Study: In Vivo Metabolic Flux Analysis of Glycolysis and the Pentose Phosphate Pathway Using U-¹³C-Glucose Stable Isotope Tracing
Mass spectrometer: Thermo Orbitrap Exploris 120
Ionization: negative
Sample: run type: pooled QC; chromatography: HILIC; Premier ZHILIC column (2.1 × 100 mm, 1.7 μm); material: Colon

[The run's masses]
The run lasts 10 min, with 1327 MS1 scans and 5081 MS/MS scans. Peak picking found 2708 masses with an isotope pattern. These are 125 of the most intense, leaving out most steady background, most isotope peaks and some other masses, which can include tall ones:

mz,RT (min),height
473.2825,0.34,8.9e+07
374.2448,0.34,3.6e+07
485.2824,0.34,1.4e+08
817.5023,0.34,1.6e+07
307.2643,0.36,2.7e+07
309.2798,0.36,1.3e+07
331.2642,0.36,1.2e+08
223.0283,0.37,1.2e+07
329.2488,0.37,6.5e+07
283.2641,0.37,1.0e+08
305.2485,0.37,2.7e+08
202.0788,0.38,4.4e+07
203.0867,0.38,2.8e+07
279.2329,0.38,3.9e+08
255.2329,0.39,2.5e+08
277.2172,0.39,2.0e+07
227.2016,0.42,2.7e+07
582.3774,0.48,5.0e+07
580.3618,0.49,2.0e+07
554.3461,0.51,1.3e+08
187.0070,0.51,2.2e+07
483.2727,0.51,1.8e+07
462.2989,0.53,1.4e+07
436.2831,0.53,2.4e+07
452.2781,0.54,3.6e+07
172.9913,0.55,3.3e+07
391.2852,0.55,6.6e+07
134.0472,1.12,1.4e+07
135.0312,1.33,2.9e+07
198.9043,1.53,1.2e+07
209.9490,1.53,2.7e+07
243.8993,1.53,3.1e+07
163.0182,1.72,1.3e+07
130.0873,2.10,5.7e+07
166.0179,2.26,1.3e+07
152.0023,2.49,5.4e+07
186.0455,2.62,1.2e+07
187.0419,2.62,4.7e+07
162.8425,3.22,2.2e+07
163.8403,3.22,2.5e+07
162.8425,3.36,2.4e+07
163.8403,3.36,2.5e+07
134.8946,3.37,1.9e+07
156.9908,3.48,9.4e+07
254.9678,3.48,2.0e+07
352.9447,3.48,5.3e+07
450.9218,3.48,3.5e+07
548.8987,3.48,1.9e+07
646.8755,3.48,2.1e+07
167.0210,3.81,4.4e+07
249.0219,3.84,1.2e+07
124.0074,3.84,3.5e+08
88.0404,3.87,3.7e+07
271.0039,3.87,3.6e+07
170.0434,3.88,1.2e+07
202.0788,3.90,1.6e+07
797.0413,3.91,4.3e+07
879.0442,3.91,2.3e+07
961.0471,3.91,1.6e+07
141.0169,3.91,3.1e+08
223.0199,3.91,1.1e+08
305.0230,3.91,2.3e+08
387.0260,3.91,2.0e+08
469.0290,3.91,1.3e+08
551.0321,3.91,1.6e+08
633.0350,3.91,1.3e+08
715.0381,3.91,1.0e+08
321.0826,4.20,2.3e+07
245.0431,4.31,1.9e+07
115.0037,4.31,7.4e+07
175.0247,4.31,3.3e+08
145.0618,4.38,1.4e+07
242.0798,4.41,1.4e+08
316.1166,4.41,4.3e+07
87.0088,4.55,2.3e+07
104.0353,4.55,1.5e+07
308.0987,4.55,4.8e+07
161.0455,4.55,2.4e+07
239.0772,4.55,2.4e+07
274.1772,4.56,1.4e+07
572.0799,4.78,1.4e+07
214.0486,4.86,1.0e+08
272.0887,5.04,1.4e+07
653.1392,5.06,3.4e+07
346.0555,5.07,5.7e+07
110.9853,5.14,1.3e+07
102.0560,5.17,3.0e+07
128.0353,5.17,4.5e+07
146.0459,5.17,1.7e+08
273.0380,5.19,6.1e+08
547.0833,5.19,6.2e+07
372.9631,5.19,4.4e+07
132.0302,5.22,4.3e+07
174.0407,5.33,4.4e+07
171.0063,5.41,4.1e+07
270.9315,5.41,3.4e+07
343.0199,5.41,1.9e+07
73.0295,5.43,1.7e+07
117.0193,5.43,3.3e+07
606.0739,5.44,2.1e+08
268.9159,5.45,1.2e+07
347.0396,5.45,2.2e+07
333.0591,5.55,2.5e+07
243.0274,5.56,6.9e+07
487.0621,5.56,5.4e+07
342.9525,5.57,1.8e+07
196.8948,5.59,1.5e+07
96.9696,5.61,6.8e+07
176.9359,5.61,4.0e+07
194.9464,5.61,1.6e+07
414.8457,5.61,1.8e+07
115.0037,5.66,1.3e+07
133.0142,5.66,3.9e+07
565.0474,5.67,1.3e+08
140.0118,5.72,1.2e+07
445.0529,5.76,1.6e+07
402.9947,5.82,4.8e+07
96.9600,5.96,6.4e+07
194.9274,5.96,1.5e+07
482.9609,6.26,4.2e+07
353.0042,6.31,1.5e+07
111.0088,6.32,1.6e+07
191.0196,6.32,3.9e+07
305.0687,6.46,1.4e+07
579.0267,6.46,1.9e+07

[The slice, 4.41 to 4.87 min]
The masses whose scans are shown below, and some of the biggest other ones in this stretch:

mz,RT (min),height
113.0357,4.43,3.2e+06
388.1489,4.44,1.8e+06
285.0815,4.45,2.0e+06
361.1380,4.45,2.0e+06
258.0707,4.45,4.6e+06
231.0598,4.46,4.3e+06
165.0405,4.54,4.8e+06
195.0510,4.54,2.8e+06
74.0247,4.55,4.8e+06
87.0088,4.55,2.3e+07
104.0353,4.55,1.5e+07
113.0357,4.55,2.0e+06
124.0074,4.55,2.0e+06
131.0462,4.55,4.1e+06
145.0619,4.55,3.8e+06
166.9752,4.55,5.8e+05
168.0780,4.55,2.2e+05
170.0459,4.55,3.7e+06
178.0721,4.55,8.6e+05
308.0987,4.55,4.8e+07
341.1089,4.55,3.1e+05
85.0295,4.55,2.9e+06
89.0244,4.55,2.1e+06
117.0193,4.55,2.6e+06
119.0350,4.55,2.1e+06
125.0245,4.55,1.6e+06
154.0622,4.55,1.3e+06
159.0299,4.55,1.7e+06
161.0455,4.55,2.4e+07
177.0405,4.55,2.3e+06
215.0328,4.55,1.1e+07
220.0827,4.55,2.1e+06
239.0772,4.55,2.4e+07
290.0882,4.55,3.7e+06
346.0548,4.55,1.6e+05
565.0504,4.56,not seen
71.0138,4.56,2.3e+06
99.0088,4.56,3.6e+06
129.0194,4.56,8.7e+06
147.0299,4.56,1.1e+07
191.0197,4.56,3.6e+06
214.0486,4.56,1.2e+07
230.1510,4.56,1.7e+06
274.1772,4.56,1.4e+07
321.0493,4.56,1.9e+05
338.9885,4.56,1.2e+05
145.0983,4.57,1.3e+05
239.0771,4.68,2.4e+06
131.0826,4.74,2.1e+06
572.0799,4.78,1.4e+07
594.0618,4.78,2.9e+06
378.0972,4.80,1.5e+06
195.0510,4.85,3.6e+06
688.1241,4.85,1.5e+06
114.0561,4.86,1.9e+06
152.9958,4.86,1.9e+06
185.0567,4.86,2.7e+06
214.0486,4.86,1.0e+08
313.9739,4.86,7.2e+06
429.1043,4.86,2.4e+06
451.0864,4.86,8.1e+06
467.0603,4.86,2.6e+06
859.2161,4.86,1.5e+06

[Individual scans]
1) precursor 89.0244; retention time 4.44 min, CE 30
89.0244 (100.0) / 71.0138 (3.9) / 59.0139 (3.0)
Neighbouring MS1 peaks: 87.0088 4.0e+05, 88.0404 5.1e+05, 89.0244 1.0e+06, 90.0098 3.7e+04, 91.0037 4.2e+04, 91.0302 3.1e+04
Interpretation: Losses from the precursor: H2O to 71.0138, CH2O to 59.0139. Tentatively Glyceraldehyde, O=CC(O)CO or a related isomer (C3H6O3, [M-H]-).

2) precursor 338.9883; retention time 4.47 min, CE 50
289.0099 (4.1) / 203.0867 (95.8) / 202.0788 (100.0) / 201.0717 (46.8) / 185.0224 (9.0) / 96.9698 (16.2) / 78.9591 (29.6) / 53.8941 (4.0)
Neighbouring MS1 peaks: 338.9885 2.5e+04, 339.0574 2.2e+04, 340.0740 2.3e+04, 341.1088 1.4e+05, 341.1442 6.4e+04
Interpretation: Ion formula probably C6H13O12P2-. Much of the strong signal is not assigned to this ion.

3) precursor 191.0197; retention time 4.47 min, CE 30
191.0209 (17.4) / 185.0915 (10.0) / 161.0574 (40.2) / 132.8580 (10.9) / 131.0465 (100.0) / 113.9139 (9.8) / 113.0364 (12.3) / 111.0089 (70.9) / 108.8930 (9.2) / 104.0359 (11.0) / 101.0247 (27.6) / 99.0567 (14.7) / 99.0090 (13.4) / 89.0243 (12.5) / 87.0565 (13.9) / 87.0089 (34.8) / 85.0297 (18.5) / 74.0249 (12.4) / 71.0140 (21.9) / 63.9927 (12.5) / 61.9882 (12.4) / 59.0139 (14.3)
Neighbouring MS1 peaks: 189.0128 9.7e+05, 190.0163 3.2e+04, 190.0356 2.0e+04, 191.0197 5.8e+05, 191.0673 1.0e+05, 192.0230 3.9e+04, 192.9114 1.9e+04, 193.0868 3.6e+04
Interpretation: The ion is C6H7O7-.

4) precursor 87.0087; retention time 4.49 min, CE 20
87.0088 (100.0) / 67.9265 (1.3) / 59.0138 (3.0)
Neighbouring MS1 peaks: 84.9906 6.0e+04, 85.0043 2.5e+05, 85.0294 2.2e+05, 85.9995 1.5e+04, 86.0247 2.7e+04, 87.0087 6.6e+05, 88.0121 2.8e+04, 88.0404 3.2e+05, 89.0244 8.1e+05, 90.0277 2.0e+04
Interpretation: Losses from the precursor: CO to 59.0138. Ion C3H3O3-, likely [M-H]- of C3H4O3; structure open. This scan alone may not settle the call.
Structure candidates for C3H4O3 [M-H]-, most likely first: 0.23 Glycidic acid, O=C(O)C1CO1; 0.08 Pyruvic acid, CC(=O)C(=O)O; 0.69 not listed

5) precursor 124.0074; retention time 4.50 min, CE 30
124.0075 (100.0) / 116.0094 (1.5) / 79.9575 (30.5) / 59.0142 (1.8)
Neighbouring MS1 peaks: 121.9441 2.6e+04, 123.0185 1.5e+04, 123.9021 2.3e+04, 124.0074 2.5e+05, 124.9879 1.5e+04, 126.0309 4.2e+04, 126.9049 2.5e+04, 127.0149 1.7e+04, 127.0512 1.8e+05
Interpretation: Tentatively Taurine, NCCS(=O)(=O)O or a related isomer (C2H7NO3S, [M-H]-).
Structure candidates for C2H7NO3S [M-H]-, most likely first: 0.48 Taurine, NCCS(=O)(=O)O; 0.03 dimethylsulfamic acid, CN(C)S(=O)(=O)O; 0.49 not listed

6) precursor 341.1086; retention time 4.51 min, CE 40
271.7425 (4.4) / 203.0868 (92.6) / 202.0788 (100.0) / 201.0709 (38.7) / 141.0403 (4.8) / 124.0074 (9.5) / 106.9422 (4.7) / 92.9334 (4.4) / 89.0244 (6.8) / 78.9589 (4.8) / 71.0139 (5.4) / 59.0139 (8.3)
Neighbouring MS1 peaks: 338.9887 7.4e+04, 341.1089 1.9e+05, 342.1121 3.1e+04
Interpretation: Small ions: 89.0244 C3H5O3-, 71.0139 C3H3O2-, 59.0139 C2H3O2-. Formula candidates: C15H22N2O3PS- 0.17.

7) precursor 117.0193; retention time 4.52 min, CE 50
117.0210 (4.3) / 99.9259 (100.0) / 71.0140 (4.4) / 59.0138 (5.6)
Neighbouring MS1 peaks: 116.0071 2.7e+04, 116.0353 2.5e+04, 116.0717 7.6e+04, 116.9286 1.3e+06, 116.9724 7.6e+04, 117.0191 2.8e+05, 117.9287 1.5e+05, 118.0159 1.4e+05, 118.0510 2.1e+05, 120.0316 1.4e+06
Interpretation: The ion is C4H5O4-. The spectrum may be mixed.

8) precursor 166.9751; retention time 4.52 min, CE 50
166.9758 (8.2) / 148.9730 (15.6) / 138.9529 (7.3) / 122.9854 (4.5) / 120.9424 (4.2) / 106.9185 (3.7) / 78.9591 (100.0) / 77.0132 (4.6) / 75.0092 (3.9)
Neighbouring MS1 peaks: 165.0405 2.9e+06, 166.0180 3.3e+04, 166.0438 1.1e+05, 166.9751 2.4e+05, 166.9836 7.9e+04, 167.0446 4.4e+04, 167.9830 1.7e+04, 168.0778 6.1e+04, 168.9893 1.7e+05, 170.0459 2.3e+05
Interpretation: Ion C3H4O6P-, likely [M-H]- of C3H5O6P; structure open.
Structure candidates for C3H5O6P [M-H]-, most likely first: 0.15 Phosphoenolpyruvate, C=C(OP(=O)(O)O)C(=O)O; 0.05 phosphono 2-oxopropanoate, CC(=O)C(=O)OP(=O)(O)O; 0.04 phosphono prop-2-eneperoxoate, C=CC(=O)OOP(=O)(O)O; 0.76 not listed

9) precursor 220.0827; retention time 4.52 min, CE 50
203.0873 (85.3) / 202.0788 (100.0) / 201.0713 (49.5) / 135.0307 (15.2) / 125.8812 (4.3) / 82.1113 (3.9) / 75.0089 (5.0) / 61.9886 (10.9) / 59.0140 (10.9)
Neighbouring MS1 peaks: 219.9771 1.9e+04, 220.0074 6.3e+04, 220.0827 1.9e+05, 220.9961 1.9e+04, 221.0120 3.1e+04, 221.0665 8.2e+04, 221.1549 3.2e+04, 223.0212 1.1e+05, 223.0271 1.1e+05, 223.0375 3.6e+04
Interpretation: Small ions: 75.0089 C2H3O3-, 59.0140 C2H3O2-.

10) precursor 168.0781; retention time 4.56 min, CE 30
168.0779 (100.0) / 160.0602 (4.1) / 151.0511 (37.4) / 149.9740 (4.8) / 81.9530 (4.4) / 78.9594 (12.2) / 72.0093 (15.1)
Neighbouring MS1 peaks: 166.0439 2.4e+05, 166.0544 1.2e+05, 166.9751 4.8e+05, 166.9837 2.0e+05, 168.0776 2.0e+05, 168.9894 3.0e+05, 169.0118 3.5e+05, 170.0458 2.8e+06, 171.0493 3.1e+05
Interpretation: Losses from the precursor: NH3 to 151.0511. Tentatively 1-Methyl-L-histidine, Cn1cnc(CC(N)C(=O)O)c1 (C7H11N3O2, [M-H]-).
Structure candidates for C7H11N3O2 [M-H]-, most likely first: 0.53 1-Methyl-L-histidine, Cn1cnc(CC(N)C(=O)O)c1; 0.41 3-methylhistidine, Cn1cncc1CC(N)C(=O)O; 0.06 not listed

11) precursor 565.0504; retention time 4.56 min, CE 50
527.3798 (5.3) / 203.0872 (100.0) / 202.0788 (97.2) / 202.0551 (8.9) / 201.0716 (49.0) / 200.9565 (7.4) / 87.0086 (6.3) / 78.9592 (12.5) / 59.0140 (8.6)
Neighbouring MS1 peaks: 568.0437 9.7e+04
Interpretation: Small ions: 87.0086 C3H3O3-, 59.0140 C2H3O2-.

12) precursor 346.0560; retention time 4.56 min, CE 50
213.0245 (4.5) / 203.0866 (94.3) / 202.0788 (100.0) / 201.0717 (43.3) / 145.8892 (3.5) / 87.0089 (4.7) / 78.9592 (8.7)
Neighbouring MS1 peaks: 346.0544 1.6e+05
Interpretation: Ion formula probably C10H13N5O7P-. Much of the strong signal is not assigned to this ion.

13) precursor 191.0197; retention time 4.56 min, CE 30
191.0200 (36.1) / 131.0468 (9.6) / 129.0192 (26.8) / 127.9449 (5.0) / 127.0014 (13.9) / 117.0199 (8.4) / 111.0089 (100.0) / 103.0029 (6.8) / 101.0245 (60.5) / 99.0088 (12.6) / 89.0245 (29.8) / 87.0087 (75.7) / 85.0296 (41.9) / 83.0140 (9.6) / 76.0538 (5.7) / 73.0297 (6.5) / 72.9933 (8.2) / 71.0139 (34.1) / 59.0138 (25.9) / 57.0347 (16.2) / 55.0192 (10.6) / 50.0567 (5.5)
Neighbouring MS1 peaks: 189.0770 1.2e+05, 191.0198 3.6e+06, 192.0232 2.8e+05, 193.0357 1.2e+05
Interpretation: Ion C6H7O7-, likely [M-H]- of C6H8O7; structure open.
Structure candidates for C6H8O7 [M-H]-, most likely first: 0.42 Citric acid, O=C(O)CC(O)(CC(=O)O)C(=O)O; 0.08 Isocitric acid, O=C(O)CC(C(=O)O)C(O)C(=O)O; 0.07 2,3,4,5-tetrahydroxy-6-oxohex-2-enoic acid, O=CC(O)C(O)C(O)=C(O)C(=O)O; 0.43 not listed

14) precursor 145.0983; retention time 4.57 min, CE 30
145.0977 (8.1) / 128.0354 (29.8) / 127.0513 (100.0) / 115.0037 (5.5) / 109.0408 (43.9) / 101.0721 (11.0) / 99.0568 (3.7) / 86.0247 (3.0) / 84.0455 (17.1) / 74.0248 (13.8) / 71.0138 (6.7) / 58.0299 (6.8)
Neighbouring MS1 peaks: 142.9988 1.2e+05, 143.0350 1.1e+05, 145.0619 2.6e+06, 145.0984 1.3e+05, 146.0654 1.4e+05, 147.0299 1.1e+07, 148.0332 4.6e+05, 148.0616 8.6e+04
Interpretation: The ion is C6H13N2O2-. Much of the strong signal is not assigned to this ion. The spectrum may be mixed.

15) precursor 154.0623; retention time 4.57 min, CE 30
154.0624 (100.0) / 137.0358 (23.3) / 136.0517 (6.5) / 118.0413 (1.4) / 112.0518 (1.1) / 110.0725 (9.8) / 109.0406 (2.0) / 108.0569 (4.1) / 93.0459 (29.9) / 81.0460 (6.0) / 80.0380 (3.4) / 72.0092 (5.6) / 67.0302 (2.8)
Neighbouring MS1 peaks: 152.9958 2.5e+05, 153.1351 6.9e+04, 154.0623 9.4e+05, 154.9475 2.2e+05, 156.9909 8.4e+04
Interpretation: [M-H]- of histidine (C6H9N3O2); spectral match. NC(Cc1c[nH]cn1)C(=O)O

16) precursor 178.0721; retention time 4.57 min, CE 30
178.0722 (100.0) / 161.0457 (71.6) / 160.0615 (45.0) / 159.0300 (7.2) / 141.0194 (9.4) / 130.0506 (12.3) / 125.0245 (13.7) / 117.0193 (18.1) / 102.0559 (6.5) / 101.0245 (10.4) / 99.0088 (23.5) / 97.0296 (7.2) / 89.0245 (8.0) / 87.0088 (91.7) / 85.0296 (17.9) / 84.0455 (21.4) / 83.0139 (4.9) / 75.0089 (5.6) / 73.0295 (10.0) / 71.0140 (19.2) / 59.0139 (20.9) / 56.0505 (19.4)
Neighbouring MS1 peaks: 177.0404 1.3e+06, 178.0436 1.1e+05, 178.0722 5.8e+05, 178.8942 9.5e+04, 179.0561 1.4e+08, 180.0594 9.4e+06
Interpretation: Losses from the precursor: NH3 to 161.0457, H2O to 160.0615, C3H9NO2 to 87.0088. Small ions: 161.0457 C6H9O5-, 160.0615 C6H10NO4-, 87.0088 C3H3O3-, 84.0455 C4H6NO-, 59.0139 C2H3O2-.

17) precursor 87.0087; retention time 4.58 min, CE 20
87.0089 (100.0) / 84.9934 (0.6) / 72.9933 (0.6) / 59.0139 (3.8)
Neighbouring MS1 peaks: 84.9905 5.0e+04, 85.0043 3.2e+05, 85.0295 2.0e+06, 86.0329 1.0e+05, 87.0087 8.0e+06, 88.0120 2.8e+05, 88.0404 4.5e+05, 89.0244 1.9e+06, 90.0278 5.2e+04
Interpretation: Ion C3H3O3-, likely [M-H]- of C3H4O3; structure open.
Structure candidates for C3H4O3 [M-H]-, most likely first: 0.20 Pyruvic acid, CC(=O)C(=O)O; 0.04 2,3-dihydroxyprop-2-enal, O=CC(O)=CO; 0.03 3-Oxopropanoic acid, O=CCC(=O)O; 0.73 not listed

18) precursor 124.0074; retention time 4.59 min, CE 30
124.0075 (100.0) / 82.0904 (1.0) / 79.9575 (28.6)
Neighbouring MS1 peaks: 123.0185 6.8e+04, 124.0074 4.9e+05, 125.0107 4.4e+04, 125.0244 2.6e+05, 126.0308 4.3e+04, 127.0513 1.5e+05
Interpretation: Ion C2H6NO3S-, likely [M-H]- of C2H7NO3S; structure open. This scan alone may not settle the call.
Structure candidates for C2H7NO3S [M-H]-, most likely first: 0.44 Taurine, NCCS(=O)(=O)O; 0.03 dimethylsulfamic acid, CN(C)S(=O)(=O)O; 0.53 not listed

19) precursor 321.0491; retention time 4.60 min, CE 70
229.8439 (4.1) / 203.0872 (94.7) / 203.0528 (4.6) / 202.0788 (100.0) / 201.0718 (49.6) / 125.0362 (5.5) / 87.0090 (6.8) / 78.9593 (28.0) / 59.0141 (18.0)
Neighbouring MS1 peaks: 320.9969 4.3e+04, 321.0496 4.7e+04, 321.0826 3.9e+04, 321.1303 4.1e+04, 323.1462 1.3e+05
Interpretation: Small ions: 87.0090 C3H3O3-, 59.0141 C2H3O2-. Formula candidates: C20H11ClFO- 0.23. The spectrum may be mixed.

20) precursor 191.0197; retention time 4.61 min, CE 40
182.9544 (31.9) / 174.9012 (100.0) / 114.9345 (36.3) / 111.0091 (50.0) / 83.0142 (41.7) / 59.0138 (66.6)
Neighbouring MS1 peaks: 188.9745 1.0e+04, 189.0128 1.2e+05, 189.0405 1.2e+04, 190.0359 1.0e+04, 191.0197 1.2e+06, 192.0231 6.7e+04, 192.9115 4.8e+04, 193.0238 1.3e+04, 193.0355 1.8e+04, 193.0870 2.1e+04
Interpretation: The ion is C6H7O7-. Much of the strong signal is not assigned to this ion.

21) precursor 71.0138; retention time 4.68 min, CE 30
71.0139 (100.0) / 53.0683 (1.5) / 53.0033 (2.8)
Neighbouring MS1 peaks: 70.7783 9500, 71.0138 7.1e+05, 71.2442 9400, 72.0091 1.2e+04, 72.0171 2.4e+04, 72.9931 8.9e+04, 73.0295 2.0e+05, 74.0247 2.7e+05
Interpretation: Losses from the precursor: H2O to 53.0033. Ion C3H3O2-, likely [M-H]- of C3H4O2; structure open. This scan alone may not settle the call.
Structure candidates for C3H4O2 [M-H]-, most likely first: 0.34 Acrylic acid, C=CC(=O)O; 0.09 Malondialdehyde, O=CCC=O; 0.05 cyclopropene-1,2-diol, OC1=C(O)C1; 0.52 not listed

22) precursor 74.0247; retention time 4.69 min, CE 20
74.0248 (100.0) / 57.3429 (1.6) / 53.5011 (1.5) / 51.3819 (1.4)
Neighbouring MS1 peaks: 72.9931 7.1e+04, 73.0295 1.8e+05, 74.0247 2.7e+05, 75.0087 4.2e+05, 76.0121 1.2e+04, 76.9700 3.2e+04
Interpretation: The ion is C2H4NO2-. May be an in-source fragment.

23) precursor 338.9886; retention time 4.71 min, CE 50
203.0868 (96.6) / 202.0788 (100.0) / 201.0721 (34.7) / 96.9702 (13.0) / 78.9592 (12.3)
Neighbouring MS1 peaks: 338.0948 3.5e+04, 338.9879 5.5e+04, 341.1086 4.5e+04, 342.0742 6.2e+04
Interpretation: Ion formula probably C6H13O12P2-. Much of the strong signal is not assigned to this ion.

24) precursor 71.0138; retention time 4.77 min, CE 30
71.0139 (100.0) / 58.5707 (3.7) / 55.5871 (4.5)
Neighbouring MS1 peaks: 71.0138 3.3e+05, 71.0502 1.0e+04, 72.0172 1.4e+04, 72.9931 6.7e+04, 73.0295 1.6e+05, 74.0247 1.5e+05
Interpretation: The ion is C3H3O2-. This scan alone may not settle the call.

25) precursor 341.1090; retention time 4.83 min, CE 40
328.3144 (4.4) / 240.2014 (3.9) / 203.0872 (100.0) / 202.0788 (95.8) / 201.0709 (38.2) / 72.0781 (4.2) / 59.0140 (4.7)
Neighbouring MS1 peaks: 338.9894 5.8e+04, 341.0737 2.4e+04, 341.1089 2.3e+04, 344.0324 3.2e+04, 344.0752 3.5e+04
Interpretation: Formula candidates: C15H22N2O3PS- 0.64. If right, neutral C15H23N2O3PS, [M-H]-. The spectrum may be mixed.

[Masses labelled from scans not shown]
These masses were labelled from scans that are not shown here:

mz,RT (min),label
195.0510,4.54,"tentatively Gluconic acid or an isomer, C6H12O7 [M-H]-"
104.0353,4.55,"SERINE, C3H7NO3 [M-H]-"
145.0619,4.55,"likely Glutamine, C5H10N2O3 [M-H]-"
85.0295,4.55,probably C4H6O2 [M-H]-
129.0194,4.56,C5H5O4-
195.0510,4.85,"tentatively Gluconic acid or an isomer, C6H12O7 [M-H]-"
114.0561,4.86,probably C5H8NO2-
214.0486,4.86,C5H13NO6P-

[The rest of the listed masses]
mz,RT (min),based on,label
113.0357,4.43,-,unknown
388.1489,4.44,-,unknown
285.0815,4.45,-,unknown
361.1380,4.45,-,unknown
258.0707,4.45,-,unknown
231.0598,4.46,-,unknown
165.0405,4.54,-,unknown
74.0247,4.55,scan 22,probably C2H4NO2-
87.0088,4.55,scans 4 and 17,probably C3H4O3 [M-H]-
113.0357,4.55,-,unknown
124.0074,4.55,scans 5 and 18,"tentatively Taurine or an isomer, C2H7NO3S [M-H]-"
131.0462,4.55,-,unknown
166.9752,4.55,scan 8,probably C3H5O6P [M-H]-
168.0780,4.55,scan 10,"tentatively 1-Methyl-L-histidine, C7H11N3O2 [M-H]-"
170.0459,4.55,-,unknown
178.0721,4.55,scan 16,unknown
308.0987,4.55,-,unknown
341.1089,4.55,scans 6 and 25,unknown
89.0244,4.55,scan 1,"tentatively Glyceraldehyde or an isomer, C3H6O3 [M-H]-"
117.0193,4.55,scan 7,probably C4H5O4- (the spectrum may be mixed)
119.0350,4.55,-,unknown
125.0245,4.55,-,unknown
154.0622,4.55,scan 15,"putatively histidine, C6H9N3O2 [M-H]-"
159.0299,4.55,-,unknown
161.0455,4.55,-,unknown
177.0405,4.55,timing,probably [M-H-H2O]- of the molecule that gives 195.0510 (tentatively Gluconic acid or an isomer)
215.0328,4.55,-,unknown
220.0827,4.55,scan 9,unknown
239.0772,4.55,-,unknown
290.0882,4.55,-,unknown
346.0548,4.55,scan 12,tentatively C10H13N5O7P- (the spectrum may be mixed)
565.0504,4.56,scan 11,unknown
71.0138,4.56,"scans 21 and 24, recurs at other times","probably C3H4O2 [M-H]- (perhaps background, or a peak's tail)"
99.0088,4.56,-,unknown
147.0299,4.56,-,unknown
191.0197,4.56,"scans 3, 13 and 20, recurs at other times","probably C6H8O7 [M-H]- (perhaps background, or a peak's tail)"
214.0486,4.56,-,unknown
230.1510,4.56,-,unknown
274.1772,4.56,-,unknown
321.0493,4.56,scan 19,unknown
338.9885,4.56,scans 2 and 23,tentatively C6H13O12P2- (the spectrum may be mixed)
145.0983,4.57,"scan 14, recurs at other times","probably C6H13N2O2- (the spectrum may be mixed) (perhaps background, or a peak's tail)"
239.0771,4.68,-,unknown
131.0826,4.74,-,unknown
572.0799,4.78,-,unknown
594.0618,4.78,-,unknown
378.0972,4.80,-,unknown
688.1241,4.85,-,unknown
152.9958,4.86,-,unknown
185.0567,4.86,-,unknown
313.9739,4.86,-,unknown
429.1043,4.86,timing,probably [2M-H]- of the molecule that gives 214.0486 (C5H14NO6P)
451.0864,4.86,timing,probably [2M+Na-2H]- of the molecule that gives 214.0486 (C5H14NO6P)
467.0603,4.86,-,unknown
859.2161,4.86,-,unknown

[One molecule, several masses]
- At 4.54 min, 2 masses probably come from one molecule, tentatively Gluconic acid or an isomer (C6H12O7): 195.0510 [M-H]- and 177.0405 [M-H-H2O]-.
- At 4.86 min, 3 masses probably come from one molecule, C5H14NO6P: 214.0486 [M-H]-, 429.1043 [2M-H]- and 451.0864 [2M+Na-2H]-.